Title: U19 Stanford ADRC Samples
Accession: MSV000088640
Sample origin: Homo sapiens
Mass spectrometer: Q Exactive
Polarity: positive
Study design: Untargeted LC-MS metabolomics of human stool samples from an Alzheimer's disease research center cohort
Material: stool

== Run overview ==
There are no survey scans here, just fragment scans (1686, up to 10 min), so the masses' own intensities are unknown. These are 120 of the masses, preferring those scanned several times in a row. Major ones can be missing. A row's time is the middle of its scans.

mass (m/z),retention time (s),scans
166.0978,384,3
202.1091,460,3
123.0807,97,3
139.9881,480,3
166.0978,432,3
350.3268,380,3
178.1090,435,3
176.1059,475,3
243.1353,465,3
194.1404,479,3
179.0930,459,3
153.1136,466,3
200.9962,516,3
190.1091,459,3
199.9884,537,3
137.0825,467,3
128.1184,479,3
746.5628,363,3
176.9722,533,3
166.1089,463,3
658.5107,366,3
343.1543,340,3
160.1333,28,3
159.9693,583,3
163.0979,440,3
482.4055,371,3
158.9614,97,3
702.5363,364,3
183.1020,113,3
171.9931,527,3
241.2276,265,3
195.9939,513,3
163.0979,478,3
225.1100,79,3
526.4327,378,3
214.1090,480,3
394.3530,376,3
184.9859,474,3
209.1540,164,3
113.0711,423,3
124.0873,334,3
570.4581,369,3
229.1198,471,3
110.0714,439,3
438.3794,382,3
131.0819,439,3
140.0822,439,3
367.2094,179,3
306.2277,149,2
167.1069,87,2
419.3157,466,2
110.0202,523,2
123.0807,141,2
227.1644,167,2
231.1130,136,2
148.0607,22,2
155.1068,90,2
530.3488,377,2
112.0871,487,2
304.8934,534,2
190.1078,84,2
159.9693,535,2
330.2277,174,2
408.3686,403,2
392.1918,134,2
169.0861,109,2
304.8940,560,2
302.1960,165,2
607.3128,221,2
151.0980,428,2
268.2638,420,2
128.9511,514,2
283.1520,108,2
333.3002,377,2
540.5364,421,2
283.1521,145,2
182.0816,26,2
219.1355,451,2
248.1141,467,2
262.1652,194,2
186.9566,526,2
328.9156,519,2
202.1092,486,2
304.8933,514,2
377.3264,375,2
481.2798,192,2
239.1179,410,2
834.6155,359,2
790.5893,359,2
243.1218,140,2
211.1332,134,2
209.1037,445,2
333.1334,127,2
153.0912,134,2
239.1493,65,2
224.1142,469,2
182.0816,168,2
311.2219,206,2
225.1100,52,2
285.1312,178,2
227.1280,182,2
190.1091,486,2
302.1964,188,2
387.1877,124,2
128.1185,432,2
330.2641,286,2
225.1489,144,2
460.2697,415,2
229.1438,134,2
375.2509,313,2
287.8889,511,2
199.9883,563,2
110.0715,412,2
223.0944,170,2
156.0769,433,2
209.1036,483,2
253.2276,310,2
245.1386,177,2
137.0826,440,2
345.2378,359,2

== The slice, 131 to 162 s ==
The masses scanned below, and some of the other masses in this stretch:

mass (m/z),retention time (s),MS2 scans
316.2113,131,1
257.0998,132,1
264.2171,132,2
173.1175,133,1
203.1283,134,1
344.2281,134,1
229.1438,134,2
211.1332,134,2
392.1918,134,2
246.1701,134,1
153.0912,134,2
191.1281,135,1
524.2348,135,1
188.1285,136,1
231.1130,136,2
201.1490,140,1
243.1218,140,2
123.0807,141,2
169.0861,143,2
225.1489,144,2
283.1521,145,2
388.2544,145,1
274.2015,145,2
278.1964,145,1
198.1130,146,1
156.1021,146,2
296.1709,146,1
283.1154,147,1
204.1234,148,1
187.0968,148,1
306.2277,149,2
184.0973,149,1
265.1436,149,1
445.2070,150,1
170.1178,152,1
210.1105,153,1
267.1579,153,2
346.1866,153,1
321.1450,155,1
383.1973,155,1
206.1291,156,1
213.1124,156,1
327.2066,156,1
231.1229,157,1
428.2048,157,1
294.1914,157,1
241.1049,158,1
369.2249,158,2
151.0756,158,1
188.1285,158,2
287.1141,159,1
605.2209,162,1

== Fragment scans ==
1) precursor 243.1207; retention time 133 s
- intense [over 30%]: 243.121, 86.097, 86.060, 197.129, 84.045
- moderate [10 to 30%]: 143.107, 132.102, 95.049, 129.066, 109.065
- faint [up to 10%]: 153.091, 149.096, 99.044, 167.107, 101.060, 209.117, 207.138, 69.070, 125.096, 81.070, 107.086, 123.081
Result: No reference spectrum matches. Formula: undetermined. By mass alone: 143.107 C8H15O2+, 132.102 C6H14NO2+, 107.086 C8H11+, 101.060 C5H9O2+, 86.097 C5H12N+, 86.060 C4H8NO+, 84.045 C4H6NO+, 81.070 C6H9+, 69.070 C5H9+. Often a marker: 86.097 (leucine or isoleucine immonium), 84.045 (glutamate or glutamine fragment); isomers are possible.

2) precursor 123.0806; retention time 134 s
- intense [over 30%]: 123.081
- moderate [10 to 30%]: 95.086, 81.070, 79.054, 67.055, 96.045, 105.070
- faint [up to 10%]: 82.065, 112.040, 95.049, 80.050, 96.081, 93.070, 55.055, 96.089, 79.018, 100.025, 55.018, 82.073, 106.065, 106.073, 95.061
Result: C8H11O+; most likely C8H10O as [M+H]+. No structure assigned. (p = 0.81).
Annotated peaks: 123.081 C8H11O+ precursor; 105.070 C8H9+; 95.086 C7H11+; 95.049 C6H7O+; 93.070 C7H9+; 81.070 C6H9+; 79.054 C6H7+; 79.018 C5H3O+; 67.055 C5H7+; 55.055 C4H7+; 55.018 C3H3O+

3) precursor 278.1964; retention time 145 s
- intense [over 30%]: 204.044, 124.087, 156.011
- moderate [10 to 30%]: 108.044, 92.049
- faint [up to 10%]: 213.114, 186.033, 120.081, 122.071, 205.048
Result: Tentative composition C13H28NO5+. This ion alone may not settle the call. Much of the strong signal is not assigned to this ion.

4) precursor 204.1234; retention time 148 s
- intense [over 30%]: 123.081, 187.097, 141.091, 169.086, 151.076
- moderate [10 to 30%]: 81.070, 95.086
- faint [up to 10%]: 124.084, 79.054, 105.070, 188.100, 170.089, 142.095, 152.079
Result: Composition C9H18NO4+; not identified further. (p = 1.00).
Annotated peaks: 187.097 C9H15O4+; 169.086 C9H13O3+; 151.076 C9H11O2+; 141.091 C8H13O2+; 123.081 C8H11O+; 105.070 C8H9+; 95.086 C7H11+; 81.070 C6H9+; 79.054 C6H7+

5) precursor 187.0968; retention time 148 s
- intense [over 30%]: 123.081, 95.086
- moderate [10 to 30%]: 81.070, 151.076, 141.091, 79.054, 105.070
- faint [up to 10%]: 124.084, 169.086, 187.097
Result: Composition C9H15O4+; not identified further. (p = 1.00).
Annotated peaks: 187.097 C9H15O4+ precursor; 169.086 C9H13O3+; 151.076 C9H11O2+; 141.091 C8H13O2+; 123.081 C8H11O+; 105.070 C8H9+; 95.086 C7H11+; 81.070 C6H9+; 79.054 C6H7+

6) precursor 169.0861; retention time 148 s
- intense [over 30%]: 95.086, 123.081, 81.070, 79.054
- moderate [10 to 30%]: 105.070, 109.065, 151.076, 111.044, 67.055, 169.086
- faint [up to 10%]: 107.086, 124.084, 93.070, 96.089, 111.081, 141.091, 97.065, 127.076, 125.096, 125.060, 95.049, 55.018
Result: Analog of Terrein (CCCC1CC(=O)C(=O)C1=O); mass difference +14.0157, +CH2. 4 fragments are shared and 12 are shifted. That gives C9H12O3 ([M+H]+). Reads as one more CH2 (methylated form or homolog). The link is tentative.
Annotated peaks: 169.086 C9H13O3+ precursor; 151.076 C9H11O2+; 141.091 C8H13O2+; 127.076 C7H11O2+; 125.060 C7H9O2+; 123.081 C8H11O+; 111.081 C7H11O+; 111.044 C6H7O2+; 109.065 C7H9O+; 107.086 C8H11+; 105.070 C8H9+; 97.065 C6H9O+; 95.086 C7H11+; 95.049 C6H7O+; 93.070 C7H9+; 81.070 C6H9+; 79.054 C6H7+; 67.055 C5H7+; 55.018 C3H3O+

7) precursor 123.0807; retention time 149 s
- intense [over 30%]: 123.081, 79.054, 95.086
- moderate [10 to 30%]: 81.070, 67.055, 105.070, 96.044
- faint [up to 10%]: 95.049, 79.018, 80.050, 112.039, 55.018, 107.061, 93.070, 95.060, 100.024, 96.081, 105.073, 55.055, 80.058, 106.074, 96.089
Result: Composition C8H11O+; not identified further. (p = 1.00).
Annotated peaks: 123.081 C8H11O+ precursor; 105.070 C8H9+; 95.086 C7H11+; 95.049 C6H7O+; 93.070 C7H9+; 81.070 C6H9+; 79.054 C6H7+; 79.018 C5H3O+; 67.055 C5H7+; 55.055 C4H7+; 55.018 C3H3O+

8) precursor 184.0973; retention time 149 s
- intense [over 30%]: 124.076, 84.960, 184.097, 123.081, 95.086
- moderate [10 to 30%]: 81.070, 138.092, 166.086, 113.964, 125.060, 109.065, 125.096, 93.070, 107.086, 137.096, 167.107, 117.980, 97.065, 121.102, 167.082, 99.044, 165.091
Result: Composition C9H14NO3+; not identified further. (p = 0.99).
Annotated peaks: 184.097 C9H14NO3+ precursor; 166.086 C9H12NO2+; 138.092 C8H12NO+; 125.096 C8H13O+; 125.060 C7H9O2+; 124.076 C7H10NO+; 123.081 C8H11O+; 109.065 C7H9O+; 107.086 C8H11+; 99.044 C5H7O2+; 97.065 C6H9O+; 95.086 C7H11+; 93.070 C7H9+; 81.070 C6H9+

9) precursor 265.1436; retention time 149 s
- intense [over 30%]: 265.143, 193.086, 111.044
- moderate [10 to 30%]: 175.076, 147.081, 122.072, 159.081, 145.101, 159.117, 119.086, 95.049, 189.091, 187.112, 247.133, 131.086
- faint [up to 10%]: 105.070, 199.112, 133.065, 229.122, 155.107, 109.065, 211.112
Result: Composition C15H21O4+; not identified further. (p = 1.00).
Annotated peaks: 265.143 C15H21O4+ precursor; 247.133 C15H19O3+; 229.122 C15H17O2+; 211.112 C15H15O+; 199.112 C14H15O+; 193.086 C11H13O3+; 189.091 C12H13O2+; 187.112 C13H15O+; 175.076 C11H11O2+; 159.117 C12H15+; 159.081 C11H11O+; 155.107 C9H15O2+; 147.081 C10H11O+; 145.101 C11H13+; 133.065 C9H9O+; 131.086 C10H11+; 119.086 C9H11+; 111.044 C6H7O2+; 109.065 C7H9O+; 105.070 C8H9+; 95.049 C6H7O+

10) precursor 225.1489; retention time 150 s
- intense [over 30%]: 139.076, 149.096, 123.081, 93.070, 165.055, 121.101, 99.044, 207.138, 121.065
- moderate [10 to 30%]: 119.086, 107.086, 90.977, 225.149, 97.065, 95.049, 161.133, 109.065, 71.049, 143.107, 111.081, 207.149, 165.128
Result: Composition C13H21O3+; not identified further. (p = 1.00).
Annotated peaks: 225.149 C13H21O3+ precursor; 207.138 C13H19O2+; 165.128 C11H17O+; 161.133 C12H17+; 149.096 C10H13O+; 143.107 C8H15O2+; 139.076 C8H11O2+; 123.081 C8H11O+; 121.101 C9H13+; 121.065 C8H9O+; 119.086 C9H11+; 111.081 C7H11O+; 109.065 C7H9O+; 107.086 C8H11+; 99.044 C5H7O2+; 97.065 C6H9O+; 95.049 C6H7O+; 93.070 C7H9+; 71.049 C4H7O+

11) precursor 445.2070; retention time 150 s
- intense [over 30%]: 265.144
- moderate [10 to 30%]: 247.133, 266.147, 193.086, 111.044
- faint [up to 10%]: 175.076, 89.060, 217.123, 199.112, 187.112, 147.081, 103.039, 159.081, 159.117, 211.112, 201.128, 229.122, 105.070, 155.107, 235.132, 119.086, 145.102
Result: Level 2: C21H32O10 | [M+H]+ | CC(C=CC1(O)C2(C)COC1(C)CC(OC1OC(CO)C(O)C(O)C1O)C2)=CC(=O)O Stereochemistry is not determined. Class: Lipids and lipid-like molecules > Prenol lipids.
Annotated peaks: 265.144 C15H21O4+; 247.133 C15H19O3+; 229.122 C15H17O2+; 217.123 C14H17O2+; 211.112 C15H15O+; 201.128 C14H17O+; 199.112 C14H15O+; 193.086 C11H13O3+; 187.112 C13H15O+; 175.076 C11H11O2+; 159.117 C12H15+; 159.081 C11H11O+; 147.081 C10H11O+; 145.102 C11H13+; 119.086 C9H11+; 111.044 C6H7O2+; 105.070 C8H9+

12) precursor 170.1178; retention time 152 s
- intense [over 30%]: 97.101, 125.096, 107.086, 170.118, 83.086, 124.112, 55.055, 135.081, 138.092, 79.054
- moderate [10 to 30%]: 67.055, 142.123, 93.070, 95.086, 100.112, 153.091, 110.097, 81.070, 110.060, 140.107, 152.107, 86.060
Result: Composition C9H16NO2+; not identified further. (p = 1.00).
Annotated peaks: 170.118 C9H16NO2+ precursor; 153.091 C9H13O2+; 152.107 C9H14NO+; 142.123 C8H16NO+; 140.107 C8H14NO+; 138.092 C8H12NO+; 135.081 C9H11O+; 125.096 C8H13O+; 124.112 C8H14N+; 110.097 C7H12N+; 110.060 C6H8NO+; 107.086 C8H11+; 100.112 C6H14N+; 97.101 C7H13+; 95.086 C7H11+; 93.070 C7H9+; 86.060 C4H8NO+; 83.086 C6H11+; 81.070 C6H9+; 79.054 C6H7+; 67.055 C5H7+; 55.055 C4H7+

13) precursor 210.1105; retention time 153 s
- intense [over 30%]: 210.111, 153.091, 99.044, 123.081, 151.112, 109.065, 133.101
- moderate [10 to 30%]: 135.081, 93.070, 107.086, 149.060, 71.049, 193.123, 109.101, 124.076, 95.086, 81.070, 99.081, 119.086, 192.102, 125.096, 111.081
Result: Composition C9H17NNaO3+; not identified further. This ion alone may not settle the call. (p = 0.95).
Annotated peaks: 210.111 C9H17NNaO3+ precursor; 153.091 C9H13O2+; 135.081 C9H11O+; 125.096 C8H13O+; 124.076 C7H10NO+; 123.081 C8H11O+; 119.086 C9H11+; 111.081 C7H11O+; 109.101 C8H13+; 109.065 C7H9O+; 107.086 C8H11+; 99.081 C6H11O+; 99.044 C5H7O2+; 95.086 C7H11+; 93.070 C7H9+; 81.070 C6H9+; 71.049 C4H7O+

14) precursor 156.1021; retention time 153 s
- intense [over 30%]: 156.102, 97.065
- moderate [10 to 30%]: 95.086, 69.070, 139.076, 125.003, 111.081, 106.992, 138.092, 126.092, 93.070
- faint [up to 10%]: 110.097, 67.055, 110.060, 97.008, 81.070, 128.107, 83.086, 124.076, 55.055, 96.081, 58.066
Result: Composition C8H14NO2+; not identified further. (p = 1.00).
Annotated peaks: 156.102 C8H14NO2+ precursor; 139.076 C8H11O2+; 138.092 C8H12NO+; 128.107 C7H14NO+; 126.092 C7H12NO+; 124.076 C7H10NO+; 111.081 C7H11O+; 110.097 C7H12N+; 110.060 C6H8NO+; 97.065 C6H9O+; 96.081 C6H10N+; 95.086 C7H11+; 93.070 C7H9+; 83.086 C6H11+; 81.070 C6H9+; 69.070 C5H9+; 67.055 C5H7+; 58.066 C3H8N+; 55.055 C4H7+

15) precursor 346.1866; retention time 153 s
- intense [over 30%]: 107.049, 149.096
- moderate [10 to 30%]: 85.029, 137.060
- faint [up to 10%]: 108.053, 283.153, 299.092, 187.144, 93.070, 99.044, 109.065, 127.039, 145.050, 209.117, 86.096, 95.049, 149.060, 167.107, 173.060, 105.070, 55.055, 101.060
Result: Composition C16H28NO7+; not identified further. (p = 1.00).
Annotated peaks: 209.117 C12H17O3+; 173.060 C11H9O2+; 167.107 C10H15O2+; 149.096 C10H13O+; 149.060 C9H9O2+; 145.050 C6H9O4+; 137.060 C8H9O2+; 127.039 C6H7O3+; 109.065 C7H9O+; 107.049 C7H7O+; 105.070 C8H9+; 99.044 C5H7O2+; 95.049 C6H7O+; 93.070 C7H9+; 85.029 C4H5O2+

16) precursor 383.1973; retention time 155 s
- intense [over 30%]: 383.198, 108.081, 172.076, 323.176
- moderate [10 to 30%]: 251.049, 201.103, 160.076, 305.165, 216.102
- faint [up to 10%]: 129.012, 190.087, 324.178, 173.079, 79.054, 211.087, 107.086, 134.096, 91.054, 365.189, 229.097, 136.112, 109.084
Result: C22H27N2O4+; most likely C22H26N2O4 as [M+H]+. No structure assigned. (p = 0.92).
Annotated peaks: 383.198 C22H27N2O4+ precursor; 323.176 C20H23N2O2+; 305.165 C20H21N2O+; 229.097 C13H13N2O2+; 216.102 C13H14NO2+; 211.087 C13H11N2O+; 201.103 C12H13N2O+; 190.087 C11H12NO2+; 172.076 C11H10NO+; 160.076 C10H10NO+; 136.112 C9H14N+; 134.096 C9H12N+; 108.081 C7H10N+; 107.086 C8H11+; 91.054 C7H7+; 79.054 C6H7+

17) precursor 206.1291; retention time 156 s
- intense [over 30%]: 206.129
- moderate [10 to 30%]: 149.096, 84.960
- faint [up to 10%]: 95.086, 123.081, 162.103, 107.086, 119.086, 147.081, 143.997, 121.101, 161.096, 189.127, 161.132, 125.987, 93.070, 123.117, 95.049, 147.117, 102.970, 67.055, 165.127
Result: Tentative composition C11H16N3O+. (p = 0.78).
Annotated peaks: 206.129 C11H16N3O+ precursor; 162.103 C9H12N3+; 149.096 C10H13O+; 147.081 C10H11O+; 123.117 C9H15+; 123.081 C8H11O+; 121.101 C9H13+; 119.086 C9H11+; 107.086 C8H11+; 95.086 C7H11+; 95.049 C6H7O+; 93.070 C7H9+; 67.055 C5H7+

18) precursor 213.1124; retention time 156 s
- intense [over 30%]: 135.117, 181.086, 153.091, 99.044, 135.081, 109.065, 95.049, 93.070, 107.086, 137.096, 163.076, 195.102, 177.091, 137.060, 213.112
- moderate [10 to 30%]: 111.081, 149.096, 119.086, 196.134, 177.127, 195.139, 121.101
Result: Composition C11H17O4+; not identified further. (p = 0.99).
Annotated peaks: 213.112 C11H17O4+ precursor; 195.102 C11H15O3+; 181.086 C10H13O3+; 177.091 C11H13O2+; 163.076 C10H11O2+; 153.091 C9H13O2+; 149.096 C10H13O+; 137.096 C9H13O+; 137.060 C8H9O2+; 135.117 C10H15+; 135.081 C9H11O+; 121.101 C9H13+; 119.086 C9H11+; 111.081 C7H11O+; 109.065 C7H9O+; 107.086 C8H11+; 99.044 C5H7O2+; 95.049 C6H7O+; 93.070 C7H9+

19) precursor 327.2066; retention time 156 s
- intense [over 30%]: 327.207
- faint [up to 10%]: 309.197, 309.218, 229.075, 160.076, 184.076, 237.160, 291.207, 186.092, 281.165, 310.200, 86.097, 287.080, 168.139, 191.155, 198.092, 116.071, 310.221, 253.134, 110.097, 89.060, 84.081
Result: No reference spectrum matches. Formula: undetermined. Precursor loses H2O to 309.197, C2H6O to 281.165. By mass alone: 168.139 C10H18NO+, 116.071 C5H10NO2+, 110.097 C7H12N+, 89.060 C4H9O2+, 86.097 C5H12N+, 84.081 C5H10N+. Often a marker: 89.060 (polyethylene glycol unit), 84.081 (lysine or pipecolate immonium); isomers are possible.

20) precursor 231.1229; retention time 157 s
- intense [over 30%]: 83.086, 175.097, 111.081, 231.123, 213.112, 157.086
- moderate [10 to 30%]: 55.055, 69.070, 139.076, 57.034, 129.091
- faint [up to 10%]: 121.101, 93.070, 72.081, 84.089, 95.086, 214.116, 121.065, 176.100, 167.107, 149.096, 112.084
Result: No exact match. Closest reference: Suberyl glycine, O=C(O)CCCCCCC(=O)NCC(=O)O ([M+H]+ 232.1179), shifted by -0.9952 (+CH -N). 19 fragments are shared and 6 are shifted. Ion C11H19O5+, neutral C11H18O5. The formula is firmer than the structure.
Annotated peaks: 231.123 C11H19O5+ precursor; 213.112 C11H17O4+; 175.097 C8H15O4+; 167.107 C10H15O2+; 157.086 C8H13O3+; 149.096 C10H13O+; 139.076 C8H11O2+; 129.091 C7H13O2+; 121.065 C8H9O+; 111.081 C7H11O+; 95.086 C7H11+; 93.070 C7H9+; 83.086 C6H11+; 69.070 C5H9+; 55.055 C4H7+

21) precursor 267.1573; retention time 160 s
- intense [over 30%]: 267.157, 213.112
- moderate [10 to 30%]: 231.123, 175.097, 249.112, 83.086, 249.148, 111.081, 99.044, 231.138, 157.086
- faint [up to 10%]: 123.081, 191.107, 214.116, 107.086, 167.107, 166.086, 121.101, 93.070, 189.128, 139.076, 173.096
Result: C13H24NaO4+; most likely C13H24O4 as [M+Na]+. No structure assigned. This scan alone may not settle the call. (p = 0.75).
Annotated peaks: 267.157 C13H24NaO4+ precursor; 189.128 C13H17O+; 175.097 C8H15O4+; 167.107 C10H15O2+; 157.086 C8H13O3+; 139.076 C8H11O2+; 123.081 C8H11O+; 121.101 C9H13+; 111.081 C7H11O+; 107.086 C8H11+; 99.044 C5H7O2+; 93.070 C7H9+; 83.086 C6H11+

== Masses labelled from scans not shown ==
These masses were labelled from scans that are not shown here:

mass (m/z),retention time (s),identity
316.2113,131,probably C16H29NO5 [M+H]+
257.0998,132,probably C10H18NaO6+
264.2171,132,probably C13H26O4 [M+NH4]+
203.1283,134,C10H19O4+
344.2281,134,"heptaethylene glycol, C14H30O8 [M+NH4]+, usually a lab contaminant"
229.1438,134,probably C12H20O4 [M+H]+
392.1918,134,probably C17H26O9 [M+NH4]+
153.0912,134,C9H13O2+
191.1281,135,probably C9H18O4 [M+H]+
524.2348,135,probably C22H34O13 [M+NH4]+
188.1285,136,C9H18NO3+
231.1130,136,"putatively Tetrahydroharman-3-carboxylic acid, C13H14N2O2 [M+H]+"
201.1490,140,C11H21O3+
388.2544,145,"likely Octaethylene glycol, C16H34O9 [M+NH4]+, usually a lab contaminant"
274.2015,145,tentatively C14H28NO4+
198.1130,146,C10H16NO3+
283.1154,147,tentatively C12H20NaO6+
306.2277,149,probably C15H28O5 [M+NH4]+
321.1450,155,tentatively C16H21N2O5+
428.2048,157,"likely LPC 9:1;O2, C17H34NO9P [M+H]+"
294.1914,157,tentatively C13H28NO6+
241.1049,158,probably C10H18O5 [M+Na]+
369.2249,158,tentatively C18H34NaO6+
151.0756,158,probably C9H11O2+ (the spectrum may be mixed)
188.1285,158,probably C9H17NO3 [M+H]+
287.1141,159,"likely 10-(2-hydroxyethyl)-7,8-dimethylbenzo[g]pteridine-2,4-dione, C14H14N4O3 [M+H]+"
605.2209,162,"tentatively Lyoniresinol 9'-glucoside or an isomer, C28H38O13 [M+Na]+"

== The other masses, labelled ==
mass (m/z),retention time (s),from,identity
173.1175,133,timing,probably [M+H-H2O]+ of the molecule that gives 191.1281 (C9H18O4)
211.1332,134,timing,probably [M+H-H2O]+ of the molecule that gives 229.1438 (C12H20O4)
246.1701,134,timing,probably [M+NH4]+ of the molecule that gives 229.1438 (C12H20O4)
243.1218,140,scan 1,unlabelled
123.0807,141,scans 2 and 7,probably C8H10O [M+H]+
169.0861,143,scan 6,probably C9H12O3 [M+H]+
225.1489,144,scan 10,C13H21O3+
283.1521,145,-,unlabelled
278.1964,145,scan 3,tentatively C13H28NO5+ (the spectrum may be mixed)
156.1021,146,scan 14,C8H14NO2+
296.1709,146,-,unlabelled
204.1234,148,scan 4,C9H18NO4+
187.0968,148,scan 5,C9H15O4+
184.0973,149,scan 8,C9H14NO3+
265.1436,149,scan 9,C15H21O4+
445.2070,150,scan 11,"putatively CC(C=CC1(O)C2(C)COC1(C)CC(OC1OC(CO)C(O)C(O)C1O)C2)=CC(=O)O or an isomer, C21H32O10 [M+H]+"
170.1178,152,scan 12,C9H16NO2+
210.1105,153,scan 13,probably C9H17NNaO3+
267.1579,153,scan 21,probably C13H24O4 [M+Na]+
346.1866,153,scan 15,C16H28NO7+
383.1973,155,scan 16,probably C22H26N2O4 [M+H]+
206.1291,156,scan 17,tentatively C11H16N3O+
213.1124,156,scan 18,C11H17O4+
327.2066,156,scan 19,unlabelled
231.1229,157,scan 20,probably C11H18O5 [M+H]+

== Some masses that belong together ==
- At 134 s, 3 masses probably come from one molecule, C12H20O4: 229.1438 [M+H]+, 246.1701 [M+NH4]+ and 211.1332 [M+H-H2O]+.
- At 135 s, 2 masses probably come from one molecule, C9H18O4: 191.1281 [M+H]+ and 173.1175 [M+H-H2O]+.